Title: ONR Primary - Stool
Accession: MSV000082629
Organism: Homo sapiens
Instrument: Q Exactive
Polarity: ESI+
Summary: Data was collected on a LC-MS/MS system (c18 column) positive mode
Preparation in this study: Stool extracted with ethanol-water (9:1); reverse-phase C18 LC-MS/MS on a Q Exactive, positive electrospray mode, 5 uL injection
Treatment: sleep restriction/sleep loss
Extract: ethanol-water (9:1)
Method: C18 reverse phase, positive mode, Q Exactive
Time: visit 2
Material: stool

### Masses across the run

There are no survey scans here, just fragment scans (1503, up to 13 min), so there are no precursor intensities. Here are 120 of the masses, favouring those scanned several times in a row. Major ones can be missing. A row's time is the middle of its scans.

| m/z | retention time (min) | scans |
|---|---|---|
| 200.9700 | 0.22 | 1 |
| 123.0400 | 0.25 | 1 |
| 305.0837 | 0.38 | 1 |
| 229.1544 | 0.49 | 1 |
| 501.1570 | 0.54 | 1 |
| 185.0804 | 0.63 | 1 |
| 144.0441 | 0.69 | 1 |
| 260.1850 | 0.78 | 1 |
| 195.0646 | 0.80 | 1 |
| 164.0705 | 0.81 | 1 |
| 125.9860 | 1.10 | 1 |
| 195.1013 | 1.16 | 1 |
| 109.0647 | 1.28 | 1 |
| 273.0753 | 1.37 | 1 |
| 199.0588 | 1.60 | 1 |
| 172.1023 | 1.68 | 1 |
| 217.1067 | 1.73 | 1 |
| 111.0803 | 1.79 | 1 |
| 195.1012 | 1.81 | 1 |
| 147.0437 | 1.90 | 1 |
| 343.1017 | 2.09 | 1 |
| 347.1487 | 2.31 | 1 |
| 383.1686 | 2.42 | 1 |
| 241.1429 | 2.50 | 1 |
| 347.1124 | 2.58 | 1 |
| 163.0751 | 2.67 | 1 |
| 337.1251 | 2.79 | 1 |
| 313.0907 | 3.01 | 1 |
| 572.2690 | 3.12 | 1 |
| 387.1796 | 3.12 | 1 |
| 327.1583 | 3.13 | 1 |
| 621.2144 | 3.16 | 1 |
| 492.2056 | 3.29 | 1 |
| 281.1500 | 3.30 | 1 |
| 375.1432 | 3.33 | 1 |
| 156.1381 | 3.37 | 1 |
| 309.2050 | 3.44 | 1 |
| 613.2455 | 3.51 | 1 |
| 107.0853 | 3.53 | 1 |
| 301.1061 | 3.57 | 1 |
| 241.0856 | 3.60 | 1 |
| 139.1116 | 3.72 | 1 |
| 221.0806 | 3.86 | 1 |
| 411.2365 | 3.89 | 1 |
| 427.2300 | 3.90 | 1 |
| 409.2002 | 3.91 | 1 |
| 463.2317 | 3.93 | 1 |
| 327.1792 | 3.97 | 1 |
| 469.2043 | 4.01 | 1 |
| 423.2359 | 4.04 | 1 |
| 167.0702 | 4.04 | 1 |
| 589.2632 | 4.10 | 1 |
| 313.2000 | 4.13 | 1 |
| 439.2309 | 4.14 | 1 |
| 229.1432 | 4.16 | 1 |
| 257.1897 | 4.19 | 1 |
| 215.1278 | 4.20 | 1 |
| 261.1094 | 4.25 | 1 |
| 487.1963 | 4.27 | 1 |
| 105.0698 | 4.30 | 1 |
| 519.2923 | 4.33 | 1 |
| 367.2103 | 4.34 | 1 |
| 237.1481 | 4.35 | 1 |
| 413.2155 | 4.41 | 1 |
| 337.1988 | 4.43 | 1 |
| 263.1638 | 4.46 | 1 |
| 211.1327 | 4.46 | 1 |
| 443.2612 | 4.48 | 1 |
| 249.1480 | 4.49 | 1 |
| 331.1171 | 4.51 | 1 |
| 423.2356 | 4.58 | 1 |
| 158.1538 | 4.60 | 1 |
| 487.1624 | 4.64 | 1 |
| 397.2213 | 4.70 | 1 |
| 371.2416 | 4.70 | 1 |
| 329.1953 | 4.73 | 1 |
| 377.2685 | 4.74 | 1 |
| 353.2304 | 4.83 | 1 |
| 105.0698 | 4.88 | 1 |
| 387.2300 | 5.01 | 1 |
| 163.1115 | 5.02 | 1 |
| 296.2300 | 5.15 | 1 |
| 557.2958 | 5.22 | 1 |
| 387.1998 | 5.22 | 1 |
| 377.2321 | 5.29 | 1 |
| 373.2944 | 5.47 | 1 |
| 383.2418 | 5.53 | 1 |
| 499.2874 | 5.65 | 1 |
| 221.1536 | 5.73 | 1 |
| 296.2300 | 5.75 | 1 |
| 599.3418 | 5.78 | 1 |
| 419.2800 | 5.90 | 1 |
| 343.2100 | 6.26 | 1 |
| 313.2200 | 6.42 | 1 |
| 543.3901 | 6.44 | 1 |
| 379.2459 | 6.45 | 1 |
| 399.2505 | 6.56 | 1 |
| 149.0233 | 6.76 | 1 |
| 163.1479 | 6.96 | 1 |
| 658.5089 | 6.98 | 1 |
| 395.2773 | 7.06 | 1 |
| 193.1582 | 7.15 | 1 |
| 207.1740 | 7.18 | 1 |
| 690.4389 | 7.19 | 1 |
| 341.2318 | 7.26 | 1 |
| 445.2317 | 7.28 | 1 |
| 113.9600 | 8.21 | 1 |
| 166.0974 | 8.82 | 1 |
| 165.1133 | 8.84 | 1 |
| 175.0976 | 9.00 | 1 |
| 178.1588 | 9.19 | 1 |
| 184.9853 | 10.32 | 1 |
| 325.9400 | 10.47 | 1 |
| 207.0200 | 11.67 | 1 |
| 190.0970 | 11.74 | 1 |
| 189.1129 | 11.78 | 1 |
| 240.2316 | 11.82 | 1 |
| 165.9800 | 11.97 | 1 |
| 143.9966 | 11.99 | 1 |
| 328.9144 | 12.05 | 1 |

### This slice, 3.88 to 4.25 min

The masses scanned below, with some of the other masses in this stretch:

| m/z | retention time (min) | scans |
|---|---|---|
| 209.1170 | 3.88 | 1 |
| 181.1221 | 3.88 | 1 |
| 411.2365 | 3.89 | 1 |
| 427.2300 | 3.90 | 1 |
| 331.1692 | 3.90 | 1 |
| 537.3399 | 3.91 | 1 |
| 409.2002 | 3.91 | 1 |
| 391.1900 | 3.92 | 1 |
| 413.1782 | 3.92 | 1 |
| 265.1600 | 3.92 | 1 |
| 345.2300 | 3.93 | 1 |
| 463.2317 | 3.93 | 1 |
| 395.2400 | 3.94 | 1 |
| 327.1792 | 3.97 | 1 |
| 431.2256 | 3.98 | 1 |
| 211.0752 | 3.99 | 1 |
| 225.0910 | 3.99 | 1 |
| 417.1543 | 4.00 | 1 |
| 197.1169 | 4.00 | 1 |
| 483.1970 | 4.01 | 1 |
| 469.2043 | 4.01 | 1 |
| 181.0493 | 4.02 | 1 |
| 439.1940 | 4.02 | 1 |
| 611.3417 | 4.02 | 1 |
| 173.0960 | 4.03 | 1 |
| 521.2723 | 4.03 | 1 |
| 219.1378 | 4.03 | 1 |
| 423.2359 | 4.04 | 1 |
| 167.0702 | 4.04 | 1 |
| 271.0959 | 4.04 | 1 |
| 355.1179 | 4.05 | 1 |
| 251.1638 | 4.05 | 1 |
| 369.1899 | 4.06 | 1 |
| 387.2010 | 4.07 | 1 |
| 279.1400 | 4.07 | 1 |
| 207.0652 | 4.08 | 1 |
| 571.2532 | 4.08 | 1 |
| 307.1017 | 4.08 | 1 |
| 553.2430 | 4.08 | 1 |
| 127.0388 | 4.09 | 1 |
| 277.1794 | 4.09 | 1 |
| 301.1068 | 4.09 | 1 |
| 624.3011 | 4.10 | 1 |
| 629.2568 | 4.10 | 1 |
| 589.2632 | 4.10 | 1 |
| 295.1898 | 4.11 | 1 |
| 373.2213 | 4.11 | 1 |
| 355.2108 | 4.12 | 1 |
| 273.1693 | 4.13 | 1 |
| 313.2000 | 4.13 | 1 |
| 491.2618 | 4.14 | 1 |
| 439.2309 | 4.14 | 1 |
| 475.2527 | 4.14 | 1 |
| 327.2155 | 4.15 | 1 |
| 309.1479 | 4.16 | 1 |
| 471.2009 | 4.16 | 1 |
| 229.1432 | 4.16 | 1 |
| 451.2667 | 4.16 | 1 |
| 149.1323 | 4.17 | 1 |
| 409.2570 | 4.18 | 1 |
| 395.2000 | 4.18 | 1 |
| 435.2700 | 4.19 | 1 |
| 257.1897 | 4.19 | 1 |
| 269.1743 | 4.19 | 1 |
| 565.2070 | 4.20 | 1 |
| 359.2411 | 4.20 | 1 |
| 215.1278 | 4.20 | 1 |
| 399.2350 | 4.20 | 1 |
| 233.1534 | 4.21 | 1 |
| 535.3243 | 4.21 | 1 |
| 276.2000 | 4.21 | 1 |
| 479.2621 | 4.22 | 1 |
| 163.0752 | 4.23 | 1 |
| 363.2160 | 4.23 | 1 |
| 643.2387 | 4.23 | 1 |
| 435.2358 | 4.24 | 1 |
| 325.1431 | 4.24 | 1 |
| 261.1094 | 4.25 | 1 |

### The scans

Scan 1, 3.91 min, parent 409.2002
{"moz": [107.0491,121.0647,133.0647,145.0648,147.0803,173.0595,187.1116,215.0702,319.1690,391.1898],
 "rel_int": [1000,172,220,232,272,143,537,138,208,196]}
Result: Formula only (level 4): ion C25H29O5+; adduct uncertain.
Assigned peaks: m/z 107.0491 C7H7O+; m/z 121.0647 C8H9O+; m/z 133.0647 C9H9O+; m/z 145.0648 C10H9O+; m/z 147.0803 C10H11O+; m/z 173.0595 C11H9O2+; m/z 187.1116 C13H15O+; m/z 215.0702 C13H11O3+; m/z 319.1690 C22H23O2+ loss of C3H6O3; m/z 391.1898 C25H27O4+ loss of H2O

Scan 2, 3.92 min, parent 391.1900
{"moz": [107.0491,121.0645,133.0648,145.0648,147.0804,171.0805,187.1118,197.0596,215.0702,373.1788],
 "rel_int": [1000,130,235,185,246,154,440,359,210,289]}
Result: The ion is C25H27O4+.
Assigned peaks: m/z 107.0491 C7H7O+; m/z 121.0645 C8H9O+; m/z 133.0648 C9H9O+; m/z 145.0648 C10H9O+; m/z 147.0804 C10H11O+; m/z 171.0805 C12H11O+; m/z 187.1118 C13H15O+; m/z 197.0596 C13H9O2+; m/z 215.0702 C13H11O3+; m/z 373.1788 C25H25O3+ loss of H2O

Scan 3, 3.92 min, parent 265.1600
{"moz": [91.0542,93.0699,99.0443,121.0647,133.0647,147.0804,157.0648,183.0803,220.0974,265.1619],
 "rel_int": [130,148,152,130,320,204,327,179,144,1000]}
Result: Fragments with one fitting formula: 121.0647 C8H9O+, 93.0699 C7H9+, 91.0542 C7H7+.

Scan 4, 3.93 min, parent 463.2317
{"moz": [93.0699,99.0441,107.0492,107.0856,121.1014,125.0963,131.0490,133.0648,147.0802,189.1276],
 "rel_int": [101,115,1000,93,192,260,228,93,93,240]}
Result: Ion C25H35O8+, likely [M+H]+ of C25H34O8; structure open.
Assigned peaks: m/z 93.0699 C7H9+; m/z 99.0441 C5H7O2+; m/z 107.0492 C7H7O+; m/z 107.0856 C8H11+; m/z 121.1014 C9H13+; m/z 125.0963 C8H13O+; m/z 131.0490 C9H7O+; m/z 133.0648 C9H9O+; m/z 147.0802 C10H11O+; m/z 189.1276 C13H17O+

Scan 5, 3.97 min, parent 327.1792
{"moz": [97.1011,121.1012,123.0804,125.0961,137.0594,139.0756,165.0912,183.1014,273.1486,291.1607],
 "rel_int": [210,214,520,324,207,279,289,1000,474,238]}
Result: Ion C17H27O6+, likely [M+H]+ of C17H26O6; structure open.
Assigned peaks: m/z 97.1011 C7H13+; m/z 121.1012 C9H13+; m/z 123.0804 C8H11O+; m/z 125.0961 C8H13O+; m/z 137.0594 C8H9O2+; m/z 139.0756 C8H11O2+; m/z 165.0912 C10H13O2+; m/z 183.1014 C10H15O3+; m/z 273.1486 C17H21O3+ loss of 3 H2O

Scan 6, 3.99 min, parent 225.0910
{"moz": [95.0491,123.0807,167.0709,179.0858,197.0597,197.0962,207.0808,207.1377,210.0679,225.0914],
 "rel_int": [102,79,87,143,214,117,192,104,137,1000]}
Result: The ion is C15H13O2+.
Assigned peaks: m/z 95.0491 C6H7O+; m/z 179.0858 C14H11+ loss of CH2O2; m/z 197.0597 C13H9O2+ loss of C2H4; m/z 197.0962 C14H13O+ loss of CO; m/z 207.0808 C15H11O+ loss of H2O; m/z 210.0679 C14H10O2+•; m/z 225.0914 C15H13O2+ precursor

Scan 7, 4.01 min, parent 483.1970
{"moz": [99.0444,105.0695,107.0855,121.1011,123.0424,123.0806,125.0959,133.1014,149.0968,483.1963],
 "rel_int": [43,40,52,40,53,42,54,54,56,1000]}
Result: Tentative composition C25H32NaO8+. Another ion of the same compound would help confirm this.
Assigned peaks: m/z 99.0444 C5H7O2+; m/z 105.0695 C8H9+; m/z 107.0855 C8H11+; m/z 121.1011 C9H13+; m/z 123.0424 C5H8NaO2+; m/z 123.0806 C8H11O+; m/z 125.0959 C8H13O+; m/z 133.1014 C10H13+; m/z 149.0968 C10H13O+; m/z 483.1963 C25H32NaO8+ precursor

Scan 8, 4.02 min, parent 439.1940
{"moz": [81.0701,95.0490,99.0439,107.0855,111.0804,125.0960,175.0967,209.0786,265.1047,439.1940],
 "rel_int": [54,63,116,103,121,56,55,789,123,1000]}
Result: Ion C20H32NaO9+, likely [M+Na]+ of C20H32O9; structure open.
Assigned peaks: m/z 81.0701 C6H9+; m/z 95.0490 C6H7O+; m/z 99.0439 C5H7O2+; m/z 107.0855 C8H11+; m/z 111.0804 C7H11O+; m/z 125.0960 C8H13O+; m/z 175.0967 C8H15O4+; m/z 209.0786 C9H14NaO4+; m/z 265.1047 C12H18NaO5+; m/z 439.1940 C20H32NaO9+ precursor

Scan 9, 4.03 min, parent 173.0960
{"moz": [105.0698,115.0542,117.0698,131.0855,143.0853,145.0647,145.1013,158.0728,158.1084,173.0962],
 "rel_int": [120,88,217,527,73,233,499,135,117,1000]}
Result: The ion is C12H13O+.
Assigned peaks: m/z 105.0698 C8H9+ loss of C4H4O; m/z 115.0542 C9H7+ loss of C3H6O; m/z 117.0698 C9H9+ loss of C3H4O; m/z 131.0855 C10H11+ loss of C2H2O; m/z 143.0853 C11H11+ loss of CH2O; m/z 145.0647 C10H9O+ loss of C2H4; m/z 145.1013 C11H13+ loss of CO; m/z 158.0728 C11H10O+•; m/z 173.0962 C12H13O+ precursor

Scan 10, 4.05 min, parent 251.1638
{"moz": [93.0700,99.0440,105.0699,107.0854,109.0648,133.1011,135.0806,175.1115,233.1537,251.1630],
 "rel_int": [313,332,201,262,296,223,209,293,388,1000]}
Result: The ion is C15H23O3+.
Assigned peaks: m/z 93.0700 C7H9+; m/z 99.0440 C5H7O2+; m/z 105.0699 C8H9+; m/z 107.0854 C8H11+; m/z 109.0648 C7H9O+; m/z 133.1011 C10H13+; m/z 135.0806 C9H11O+; m/z 175.1115 C12H15O+ loss of C3H8O2; m/z 233.1537 C15H21O2+ loss of H2O; m/z 251.1630 C15H23O3+ precursor

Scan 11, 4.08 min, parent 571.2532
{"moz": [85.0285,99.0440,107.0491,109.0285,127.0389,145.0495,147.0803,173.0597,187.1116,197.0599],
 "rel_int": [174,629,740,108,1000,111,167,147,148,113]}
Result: Tentative composition C31H39O10+.
Assigned peaks: m/z 85.0285 C4H5O2+; m/z 99.0440 C5H7O2+; m/z 107.0491 C7H7O+; m/z 109.0285 C6H5O2+; m/z 127.0389 C6H7O3+; m/z 145.0495 C6H9O4+; m/z 147.0803 C10H11O+; m/z 173.0597 C11H9O2+; m/z 187.1116 C13H15O+; m/z 197.0599 C13H9O2+

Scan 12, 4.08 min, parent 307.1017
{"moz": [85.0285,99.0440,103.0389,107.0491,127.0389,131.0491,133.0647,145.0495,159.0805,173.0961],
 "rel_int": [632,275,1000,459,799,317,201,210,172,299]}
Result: The ion is C12H19O9+.
Assigned peaks: m/z 85.0285 C4H5O2+; m/z 99.0440 C5H7O2+; m/z 103.0389 C4H7O3+; m/z 107.0491 C7H7O+; m/z 127.0389 C6H7O3+; m/z 131.0491 C9H7O+; m/z 133.0647 C9H9O+; m/z 145.0495 C6H9O4+; m/z 159.0805 C11H11O+

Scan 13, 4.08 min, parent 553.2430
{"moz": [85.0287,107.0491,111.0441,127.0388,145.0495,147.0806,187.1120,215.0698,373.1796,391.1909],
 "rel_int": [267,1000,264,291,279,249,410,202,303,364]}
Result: Tentative formulas, best first: C31H37O9+ 0.48; C32H41O4S2+ 0.09. Mass differences fit C6H10O5 to 391.1909, C6H12O6 to 373.1796. Fragments with one fitting formula: 145.0495 C6H9O4+, 127.0388 C6H7O3+, 111.0441 C6H7O2+, 107.0491 C7H7O+, 85.0287 C4H5O2+.

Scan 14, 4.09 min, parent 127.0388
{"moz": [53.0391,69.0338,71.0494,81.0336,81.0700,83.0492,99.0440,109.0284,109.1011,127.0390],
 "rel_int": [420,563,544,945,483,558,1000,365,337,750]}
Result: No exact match. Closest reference: 2-(hydroxymethyl)benzoic acid, O=C(O)c1ccccc1CO ([M+H]+ 153.0546), shifted by -26.0157 (-C2H2). Likely C6H6O3, observed as [M+H]+. The formula is firmer than the structure.
Assigned peaks: m/z 53.0391 C4H5+ loss of C2H2O3; m/z 69.0338 C4H5O+ loss of C2H2O2; m/z 71.0494 C4H7O+ loss of C2O2; m/z 81.0336 C5H5O+ loss of CH2O2; m/z 83.0492 C5H7O+ loss of CO2; m/z 99.0440 C5H7O2+ loss of CO; m/z 109.0284 C6H5O2+ loss of H2O; m/z 127.0390 C6H7O3+ precursor

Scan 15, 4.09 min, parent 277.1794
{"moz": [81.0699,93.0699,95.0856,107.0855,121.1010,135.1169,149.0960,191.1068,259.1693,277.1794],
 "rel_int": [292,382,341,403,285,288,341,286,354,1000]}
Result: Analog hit: FA 18:3;O2 | [M+H-H2O]+ | delta -16.0313 | -CH4. Ion formula C17H25O3+. Treat the relationship as a lead only.
Assigned peaks: m/z 81.0699 C6H9+; m/z 93.0699 C7H9+; m/z 95.0856 C7H11+; m/z 107.0855 C8H11+; m/z 121.1010 C9H13+; m/z 135.1169 C10H15+; m/z 149.0960 C10H13O+; m/z 259.1693 C17H23O2+ loss of H2O; m/z 277.1794 C17H25O3+ precursor

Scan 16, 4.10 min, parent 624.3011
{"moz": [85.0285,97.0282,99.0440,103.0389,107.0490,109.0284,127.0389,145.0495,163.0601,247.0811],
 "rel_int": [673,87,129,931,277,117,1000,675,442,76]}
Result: Ion C31H46NO12+, likely [M+NH4]+ of C31H42O12; structure open. Likely class: Saccharolipids.
Possible structures for C31H42O12 [M+NH4]+ (probability): CC(O)(CC(=O)O)CC(=O)OCC1OC(OC(CCCCc2ccc(O)cc2)CCc2ccc(O)cc2)C(O)C(O)C1O (in silico), p=0.15; other, p=0.85
Assigned peaks: m/z 85.0285 C4H5O2+; m/z 97.0282 C5H5O2+; m/z 99.0440 C5H7O2+; m/z 103.0389 C4H7O3+; m/z 107.0490 C7H7O+; m/z 109.0284 C6H5O2+; m/z 127.0389 C6H7O3+; m/z 145.0495 C6H9O4+; m/z 163.0601 C6H11O5+; m/z 247.0811 C10H15O7+

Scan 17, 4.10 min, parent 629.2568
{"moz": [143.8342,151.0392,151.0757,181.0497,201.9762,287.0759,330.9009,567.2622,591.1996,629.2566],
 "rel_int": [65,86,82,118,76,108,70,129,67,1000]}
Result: Elutes with scan 16, and the two masses fit one molecule, C31H42O12, as [M+NH4]+ there and [M+Na]+ here. The ion is then C31H42NaO12+.

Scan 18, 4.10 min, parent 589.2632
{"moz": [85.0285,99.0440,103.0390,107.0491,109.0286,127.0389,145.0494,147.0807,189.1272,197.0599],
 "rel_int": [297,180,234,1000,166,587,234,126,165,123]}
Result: Appears at about the same time as scan 16, and the two masses fit one molecule, C31H42O12, as [M+NH4]+ there and [M+H-H2O]+ here. Without that clue: Tentative formulas, best first: C31H41O11+ 0.85. Assuming C31H41O11+: fragment formulas: 197.0599 C13H9O2+, 189.1272 C13H17O+, 147.0807 C10H11O+, 145.0494 C6H9O4+, 127.0389 C6H7O3+, 109.0286 C6H5O2+, 107.0491 C7H7O+, 103.0390 C4H7O3+, 99.0440 C5H7O2+, 85.0285 C4H5O2+.

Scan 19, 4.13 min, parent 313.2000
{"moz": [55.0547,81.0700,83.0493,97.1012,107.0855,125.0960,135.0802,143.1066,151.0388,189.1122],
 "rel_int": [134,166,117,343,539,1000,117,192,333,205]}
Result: The ion is C17H29O5+.
Assigned peaks: m/z 55.0547 C4H7+; m/z 81.0700 C6H9+; m/z 83.0493 C5H7O+; m/z 97.1012 C7H13+; m/z 107.0855 C8H11+; m/z 125.0960 C8H13O+; m/z 135.0802 C9H11O+; m/z 143.1066 C8H15O2+; m/z 151.0388 C8H7O3+; m/z 189.1122 C9H17O4+

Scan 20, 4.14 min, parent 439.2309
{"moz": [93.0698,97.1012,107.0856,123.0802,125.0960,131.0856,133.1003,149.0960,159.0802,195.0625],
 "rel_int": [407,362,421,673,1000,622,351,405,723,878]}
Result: Fragments with one fitting formula: 149.0960 C10H13O+, 131.0856 C10H11+, 125.0960 C8H13O+, 123.0802 C8H11O+, 107.0856 C8H11+, 97.1012 C7H13+, 93.0698 C7H9+.

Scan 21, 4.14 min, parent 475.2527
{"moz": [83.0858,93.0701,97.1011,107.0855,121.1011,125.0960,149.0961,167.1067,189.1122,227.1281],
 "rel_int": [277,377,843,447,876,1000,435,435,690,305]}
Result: Tentative composition C22H36N4NaO6+. This spectrum alone may not be enough to confirm it.
Assigned peaks: m/z 83.0858 C6H11+; m/z 93.0701 C7H9+; m/z 97.1011 C7H13+; m/z 107.0855 C8H11+; m/z 121.1011 C9H13+; m/z 125.0960 C8H13O+; m/z 149.0961 C10H13O+; m/z 167.1067 C10H15O2+; m/z 189.1122 C9H17O4+; m/z 227.1281 C12H19O4+

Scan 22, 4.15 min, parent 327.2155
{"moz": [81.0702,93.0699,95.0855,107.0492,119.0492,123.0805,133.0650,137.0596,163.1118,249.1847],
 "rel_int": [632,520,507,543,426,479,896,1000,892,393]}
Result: Ion C18H31O5+, likely [M+H]+ of C18H30O5; structure open. A better scan would help confirm this.
Assigned peaks: m/z 81.0702 C6H9+; m/z 93.0699 C7H9+; m/z 95.0855 C7H11+; m/z 107.0492 C7H7O+; m/z 119.0492 C8H7O+; m/z 123.0805 C8H11O+; m/z 133.0650 C9H9O+; m/z 137.0596 C8H9O2+; m/z 163.1118 C11H15O+; m/z 249.1847 C16H25O2+ loss of C2H6O3

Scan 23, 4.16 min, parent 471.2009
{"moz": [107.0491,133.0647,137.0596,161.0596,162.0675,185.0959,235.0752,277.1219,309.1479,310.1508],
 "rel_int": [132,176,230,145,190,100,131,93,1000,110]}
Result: Tentative composition C26H31O8+.
Assigned peaks: m/z 107.0491 C7H7O+; m/z 133.0647 C9H9O+; m/z 137.0596 C8H9O2+; m/z 161.0596 C10H9O2+; m/z 162.0675 C10H10O2+•; m/z 185.0959 C13H13O+; m/z 235.0752 C16H11O2+; m/z 277.1219 C19H17O2+; m/z 309.1479 C20H21O3+

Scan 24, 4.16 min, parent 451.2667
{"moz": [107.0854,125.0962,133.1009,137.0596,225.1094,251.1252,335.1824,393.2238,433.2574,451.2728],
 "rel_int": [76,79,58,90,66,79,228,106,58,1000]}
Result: Tentative formulas, best first: C23H40NaO7+ 0.43. Mass differences fit H2O to 433.2574. Fragments with one fitting formula: 133.1009 C10H13+, 125.0962 C8H13O+, 107.0854 C8H11+.

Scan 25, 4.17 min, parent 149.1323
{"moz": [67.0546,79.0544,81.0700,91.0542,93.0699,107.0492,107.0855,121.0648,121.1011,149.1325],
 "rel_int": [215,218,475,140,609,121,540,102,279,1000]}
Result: The ion is C11H17+.
Assigned peaks: m/z 67.0546 C5H7+ loss of C6H10; m/z 79.0544 C6H7+ loss of C5H10; m/z 81.0700 C6H9+ loss of C5H8; m/z 91.0542 C7H7+ loss of C4H10; m/z 93.0699 C7H9+ loss of C4H8; m/z 107.0855 C8H11+ loss of C3H6; m/z 121.1011 C9H13+ loss of C2H4; m/z 149.1325 C11H17+ precursor

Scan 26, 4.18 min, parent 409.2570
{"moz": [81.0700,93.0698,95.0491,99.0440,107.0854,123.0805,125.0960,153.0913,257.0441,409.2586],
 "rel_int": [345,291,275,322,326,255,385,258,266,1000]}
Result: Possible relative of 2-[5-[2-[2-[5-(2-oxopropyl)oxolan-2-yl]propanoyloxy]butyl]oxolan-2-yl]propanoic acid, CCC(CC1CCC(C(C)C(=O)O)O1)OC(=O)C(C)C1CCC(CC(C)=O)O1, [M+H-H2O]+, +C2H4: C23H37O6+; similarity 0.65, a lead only. Tentative formulas, best first: C23H37O6+ 0.55. Assuming C23H37O6+: fragment formulas: 153.0913 C9H13O2+, 125.0960 C8H13O+, 123.0805 C8H11O+, 107.0854 C8H11+, 99.0440 C5H7O2+, 95.0491 C6H7O+, 93.0698 C7H9+, 81.0700 C6H9+.

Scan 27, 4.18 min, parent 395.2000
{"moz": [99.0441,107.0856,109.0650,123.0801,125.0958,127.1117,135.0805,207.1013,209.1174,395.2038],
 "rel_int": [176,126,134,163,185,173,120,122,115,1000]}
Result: Tentative formulas, best first: C28H27O2+ 0.71; C20H31N2O4S+ 0.11. Assuming C28H27O2+: fragments: 135.0805 C9H11O+, 127.1117 C8H15O+, 125.0958 C8H13O+, 123.0801 C8H11O+, 109.0650 C7H9O+, 107.0856 C8H11+, 99.0441 C5H7O2+.

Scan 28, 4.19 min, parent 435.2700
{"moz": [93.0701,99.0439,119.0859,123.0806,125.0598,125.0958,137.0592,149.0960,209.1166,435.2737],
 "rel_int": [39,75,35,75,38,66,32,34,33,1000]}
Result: Tentative formulas, best first: C20H39N2O8+ 0.13. Fragments with one fitting formula: 149.0960 C10H13O+, 125.0958 C8H13O+, 125.0598 C7H9O2+, 123.0806 C8H11O+, 119.0859 C9H11+, 99.0439 C5H7O2+, 93.0701 C7H9+.

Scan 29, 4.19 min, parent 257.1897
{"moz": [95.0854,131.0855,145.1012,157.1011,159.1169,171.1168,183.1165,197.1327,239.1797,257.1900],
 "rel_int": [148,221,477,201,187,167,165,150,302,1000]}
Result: The ion is C18H25O+.
Assigned peaks: m/z 95.0854 C7H11+; m/z 131.0855 C10H11+; m/z 145.1012 C11H13+; m/z 157.1011 C12H13+; m/z 159.1169 C12H15+ loss of C6H10O; m/z 171.1168 C13H15+ loss of C5H10O; m/z 183.1165 C14H15+ loss of C4H10O; m/z 197.1327 C15H17+ loss of C3H8O; m/z 239.1797 C18H23+ loss of H2O; m/z 257.1900 C18H25O+ precursor

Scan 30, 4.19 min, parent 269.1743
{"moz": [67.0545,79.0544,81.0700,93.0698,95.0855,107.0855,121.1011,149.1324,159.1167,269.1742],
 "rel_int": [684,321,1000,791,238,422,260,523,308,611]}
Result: The ion is C15H25O4+.
Assigned peaks: m/z 67.0545 C5H7+; m/z 79.0544 C6H7+; m/z 81.0700 C6H9+; m/z 93.0698 C7H9+; m/z 95.0855 C7H11+; m/z 107.0855 C8H11+; m/z 121.1011 C9H13+; m/z 149.1324 C11H17+; m/z 159.1167 C12H15+; m/z 269.1742 C15H25O4+ precursor

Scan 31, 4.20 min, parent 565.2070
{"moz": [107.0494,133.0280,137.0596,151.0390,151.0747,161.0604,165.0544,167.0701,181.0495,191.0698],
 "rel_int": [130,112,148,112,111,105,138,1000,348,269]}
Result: The ion is C31H33O10+.
Assigned peaks: m/z 107.0494 C7H7O+; m/z 133.0280 C8H5O2+; m/z 137.0596 C8H9O2+; m/z 151.0390 C8H7O3+; m/z 151.0747 C9H11O2+; m/z 161.0604 C10H9O2+; m/z 165.0544 C9H9O3+; m/z 167.0701 C9H11O3+; m/z 181.0495 C9H9O4+; m/z 191.0698 C11H11O3+

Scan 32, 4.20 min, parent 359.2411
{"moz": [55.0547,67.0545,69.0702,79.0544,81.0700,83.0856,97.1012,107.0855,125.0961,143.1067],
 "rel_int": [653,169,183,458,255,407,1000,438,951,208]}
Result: C19H35O6+ fits the precursor's mass; [M+H]+ of C19H34O6. Structure not assigned.
Assigned peaks: m/z 55.0547 C4H7+; m/z 67.0545 C5H7+; m/z 69.0702 C5H9+; m/z 79.0544 C6H7+; m/z 81.0700 C6H9+; m/z 83.0856 C6H11+; m/z 97.1012 C7H13+; m/z 107.0855 C8H11+; m/z 125.0961 C8H13O+; m/z 143.1067 C8H15O2+

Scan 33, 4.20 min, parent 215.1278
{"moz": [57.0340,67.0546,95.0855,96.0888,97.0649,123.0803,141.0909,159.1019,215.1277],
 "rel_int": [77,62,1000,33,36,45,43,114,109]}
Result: Ion C11H19O4+, likely [M+H]+ of C11H18O4; structure open.
Assigned peaks: m/z 57.0340 C3H5O+; m/z 67.0546 C5H7+; m/z 95.0855 C7H11+; m/z 123.0803 C8H11O+ loss of C3H8O3; m/z 141.0909 C8H13O2+ loss of C3H6O2; m/z 159.1019 C8H15O3+ loss of C3H4O; m/z 215.1277 C11H19O4+ precursor

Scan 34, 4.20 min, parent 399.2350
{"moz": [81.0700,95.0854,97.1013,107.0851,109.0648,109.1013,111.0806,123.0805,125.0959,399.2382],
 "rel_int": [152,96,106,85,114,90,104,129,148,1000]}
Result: Tentative composition C21H35O7+.
Assigned peaks: m/z 81.0700 C6H9+; m/z 95.0854 C7H11+; m/z 97.1013 C7H13+; m/z 107.0851 C8H11+; m/z 109.0648 C7H9O+; m/z 109.1013 C8H13+; m/z 111.0806 C7H11O+; m/z 123.0805 C8H11O+; m/z 125.0959 C8H13O+; m/z 399.2382 C21H35O7+ precursor

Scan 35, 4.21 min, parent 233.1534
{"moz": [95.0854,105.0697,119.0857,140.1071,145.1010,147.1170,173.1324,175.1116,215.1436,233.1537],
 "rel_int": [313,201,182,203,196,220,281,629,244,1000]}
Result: The ion is C15H21O2+.
Assigned peaks: m/z 95.0854 C7H11+; m/z 105.0697 C8H9+; m/z 119.0857 C9H11+; m/z 145.1010 C11H13+ loss of C4H8O2; m/z 147.1170 C11H15+ loss of C4H6O2; m/z 173.1324 C13H17+ loss of C2H4O2; m/z 175.1116 C12H15O+ loss of C3H6O; m/z 215.1436 C15H19O+ loss of H2O; m/z 233.1537 C15H21O2+ precursor

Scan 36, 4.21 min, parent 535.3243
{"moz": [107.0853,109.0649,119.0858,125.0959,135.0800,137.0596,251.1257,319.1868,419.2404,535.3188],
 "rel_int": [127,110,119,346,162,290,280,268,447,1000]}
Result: Fragments with one fitting formula: 135.0800 C9H11O+, 125.0959 C8H13O+, 119.0858 C9H11+, 109.0649 C7H9O+, 107.0853 C8H11+.

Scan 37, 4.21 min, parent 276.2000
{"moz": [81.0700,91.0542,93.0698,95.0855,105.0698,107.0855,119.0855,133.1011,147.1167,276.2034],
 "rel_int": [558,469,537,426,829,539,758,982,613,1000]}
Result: No annotation.

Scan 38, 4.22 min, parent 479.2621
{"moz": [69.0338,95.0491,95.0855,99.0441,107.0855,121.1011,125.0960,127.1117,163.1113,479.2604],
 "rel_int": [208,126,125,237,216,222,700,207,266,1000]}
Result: Tentative formulas, best first: C26H39O8+ 0.45. Fragments with one fitting formula: 163.1113 C11H15O+, 127.1117 C8H15O+, 125.0960 C8H13O+, 121.1011 C9H13+, 107.0855 C8H11+, 99.0441 C5H7O2+, 95.0855 C7H11+, 95.0491 C6H7O+, 69.0338 C4H5O+.

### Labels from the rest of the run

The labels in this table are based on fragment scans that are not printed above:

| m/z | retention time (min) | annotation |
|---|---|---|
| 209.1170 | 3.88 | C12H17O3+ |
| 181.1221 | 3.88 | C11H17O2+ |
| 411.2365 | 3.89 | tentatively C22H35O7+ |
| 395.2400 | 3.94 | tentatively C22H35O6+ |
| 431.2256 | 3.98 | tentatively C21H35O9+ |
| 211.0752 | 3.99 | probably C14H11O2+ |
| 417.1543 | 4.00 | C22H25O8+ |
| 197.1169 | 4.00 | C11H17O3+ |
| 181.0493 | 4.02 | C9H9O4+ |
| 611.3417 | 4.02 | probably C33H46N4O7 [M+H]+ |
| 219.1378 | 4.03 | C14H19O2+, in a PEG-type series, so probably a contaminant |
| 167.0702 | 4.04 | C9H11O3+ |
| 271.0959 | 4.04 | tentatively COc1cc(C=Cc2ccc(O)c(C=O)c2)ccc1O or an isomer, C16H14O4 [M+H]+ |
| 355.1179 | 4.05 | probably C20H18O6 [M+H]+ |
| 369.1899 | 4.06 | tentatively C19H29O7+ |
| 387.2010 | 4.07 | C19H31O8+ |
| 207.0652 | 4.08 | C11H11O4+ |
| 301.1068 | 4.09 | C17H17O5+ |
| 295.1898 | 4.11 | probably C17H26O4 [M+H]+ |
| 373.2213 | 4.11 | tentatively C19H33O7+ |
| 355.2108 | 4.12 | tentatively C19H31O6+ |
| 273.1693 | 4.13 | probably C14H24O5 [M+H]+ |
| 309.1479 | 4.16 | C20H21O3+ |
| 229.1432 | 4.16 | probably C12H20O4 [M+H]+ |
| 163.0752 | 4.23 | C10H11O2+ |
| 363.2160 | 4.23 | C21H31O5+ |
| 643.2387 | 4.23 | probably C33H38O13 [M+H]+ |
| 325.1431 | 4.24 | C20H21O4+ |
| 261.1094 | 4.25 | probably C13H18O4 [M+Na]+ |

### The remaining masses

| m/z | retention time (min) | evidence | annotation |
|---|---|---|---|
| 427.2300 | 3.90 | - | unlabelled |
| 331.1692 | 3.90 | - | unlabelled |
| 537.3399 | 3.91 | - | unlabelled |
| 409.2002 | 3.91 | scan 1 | C25H29O5+ |
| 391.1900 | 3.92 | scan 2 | C25H27O4+ |
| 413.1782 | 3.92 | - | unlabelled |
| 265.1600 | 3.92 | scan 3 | unlabelled |
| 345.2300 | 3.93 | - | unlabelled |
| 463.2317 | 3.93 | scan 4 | probably C25H34O8 [M+H]+ |
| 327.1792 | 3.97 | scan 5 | probably C17H26O6 [M+H]+ |
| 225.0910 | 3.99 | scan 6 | C15H13O2+ |
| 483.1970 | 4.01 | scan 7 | tentatively C25H32NaO8+ |
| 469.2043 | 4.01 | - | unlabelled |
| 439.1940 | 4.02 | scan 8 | probably C20H32O9 [M+Na]+ |
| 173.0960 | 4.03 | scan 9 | C12H13O+ |
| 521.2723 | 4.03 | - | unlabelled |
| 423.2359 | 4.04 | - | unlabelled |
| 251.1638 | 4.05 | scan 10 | C15H23O3+ |
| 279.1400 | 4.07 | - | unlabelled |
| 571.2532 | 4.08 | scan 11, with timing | probably [M+H-2H2O]+ of the molecule that gives 624.3011 (C31H42O12) |
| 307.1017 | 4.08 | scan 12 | C12H19O9+ |
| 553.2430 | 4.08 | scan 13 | unlabelled |
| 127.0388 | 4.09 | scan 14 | probably C6H6O3 [M+H]+ |
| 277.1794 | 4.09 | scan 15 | C17H25O3+ |
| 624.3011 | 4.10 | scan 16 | probably C31H42O12 [M+NH4]+ |
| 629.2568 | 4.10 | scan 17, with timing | probably [M+Na]+ of the molecule that gives 624.3011 (C31H42O12) |
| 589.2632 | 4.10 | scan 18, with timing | probably [M+H-H2O]+ of the molecule that gives 624.3011 (C31H42O12) |
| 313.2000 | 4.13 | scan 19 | C17H29O5+ |
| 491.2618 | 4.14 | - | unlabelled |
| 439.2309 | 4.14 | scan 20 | unlabelled |
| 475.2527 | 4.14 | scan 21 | tentatively C22H36N4NaO6+ |
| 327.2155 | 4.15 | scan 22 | probably C18H30O5 [M+H]+ |
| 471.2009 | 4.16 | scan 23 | tentatively C26H31O8+ |
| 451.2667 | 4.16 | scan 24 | unlabelled |
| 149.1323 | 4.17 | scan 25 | C11H17+ |
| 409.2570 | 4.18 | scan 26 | unlabelled |
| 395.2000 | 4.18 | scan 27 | unlabelled |
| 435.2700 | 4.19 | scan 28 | unlabelled |
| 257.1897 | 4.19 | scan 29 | C18H25O+ |
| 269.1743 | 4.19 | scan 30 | C15H25O4+ |
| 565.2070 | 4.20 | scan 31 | C31H33O10+ |
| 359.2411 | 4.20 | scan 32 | probably C19H34O6 [M+H]+ |
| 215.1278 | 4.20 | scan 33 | probably C11H18O4 [M+H]+ |
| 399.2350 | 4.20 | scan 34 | tentatively C21H35O7+ |
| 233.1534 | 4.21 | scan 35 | C15H21O2+ |
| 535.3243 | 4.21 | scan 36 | unlabelled |
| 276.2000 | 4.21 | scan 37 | unlabelled |
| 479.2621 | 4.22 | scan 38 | unlabelled |
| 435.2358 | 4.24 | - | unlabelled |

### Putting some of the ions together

- At 4.10 min, 4 masses probably come from one molecule, C31H42O12: 624.3011 [M+NH4]+, 629.2568 [M+Na]+, 589.2632 [M+H-H2O]+ and 571.2532 [M+H-2H2O]+.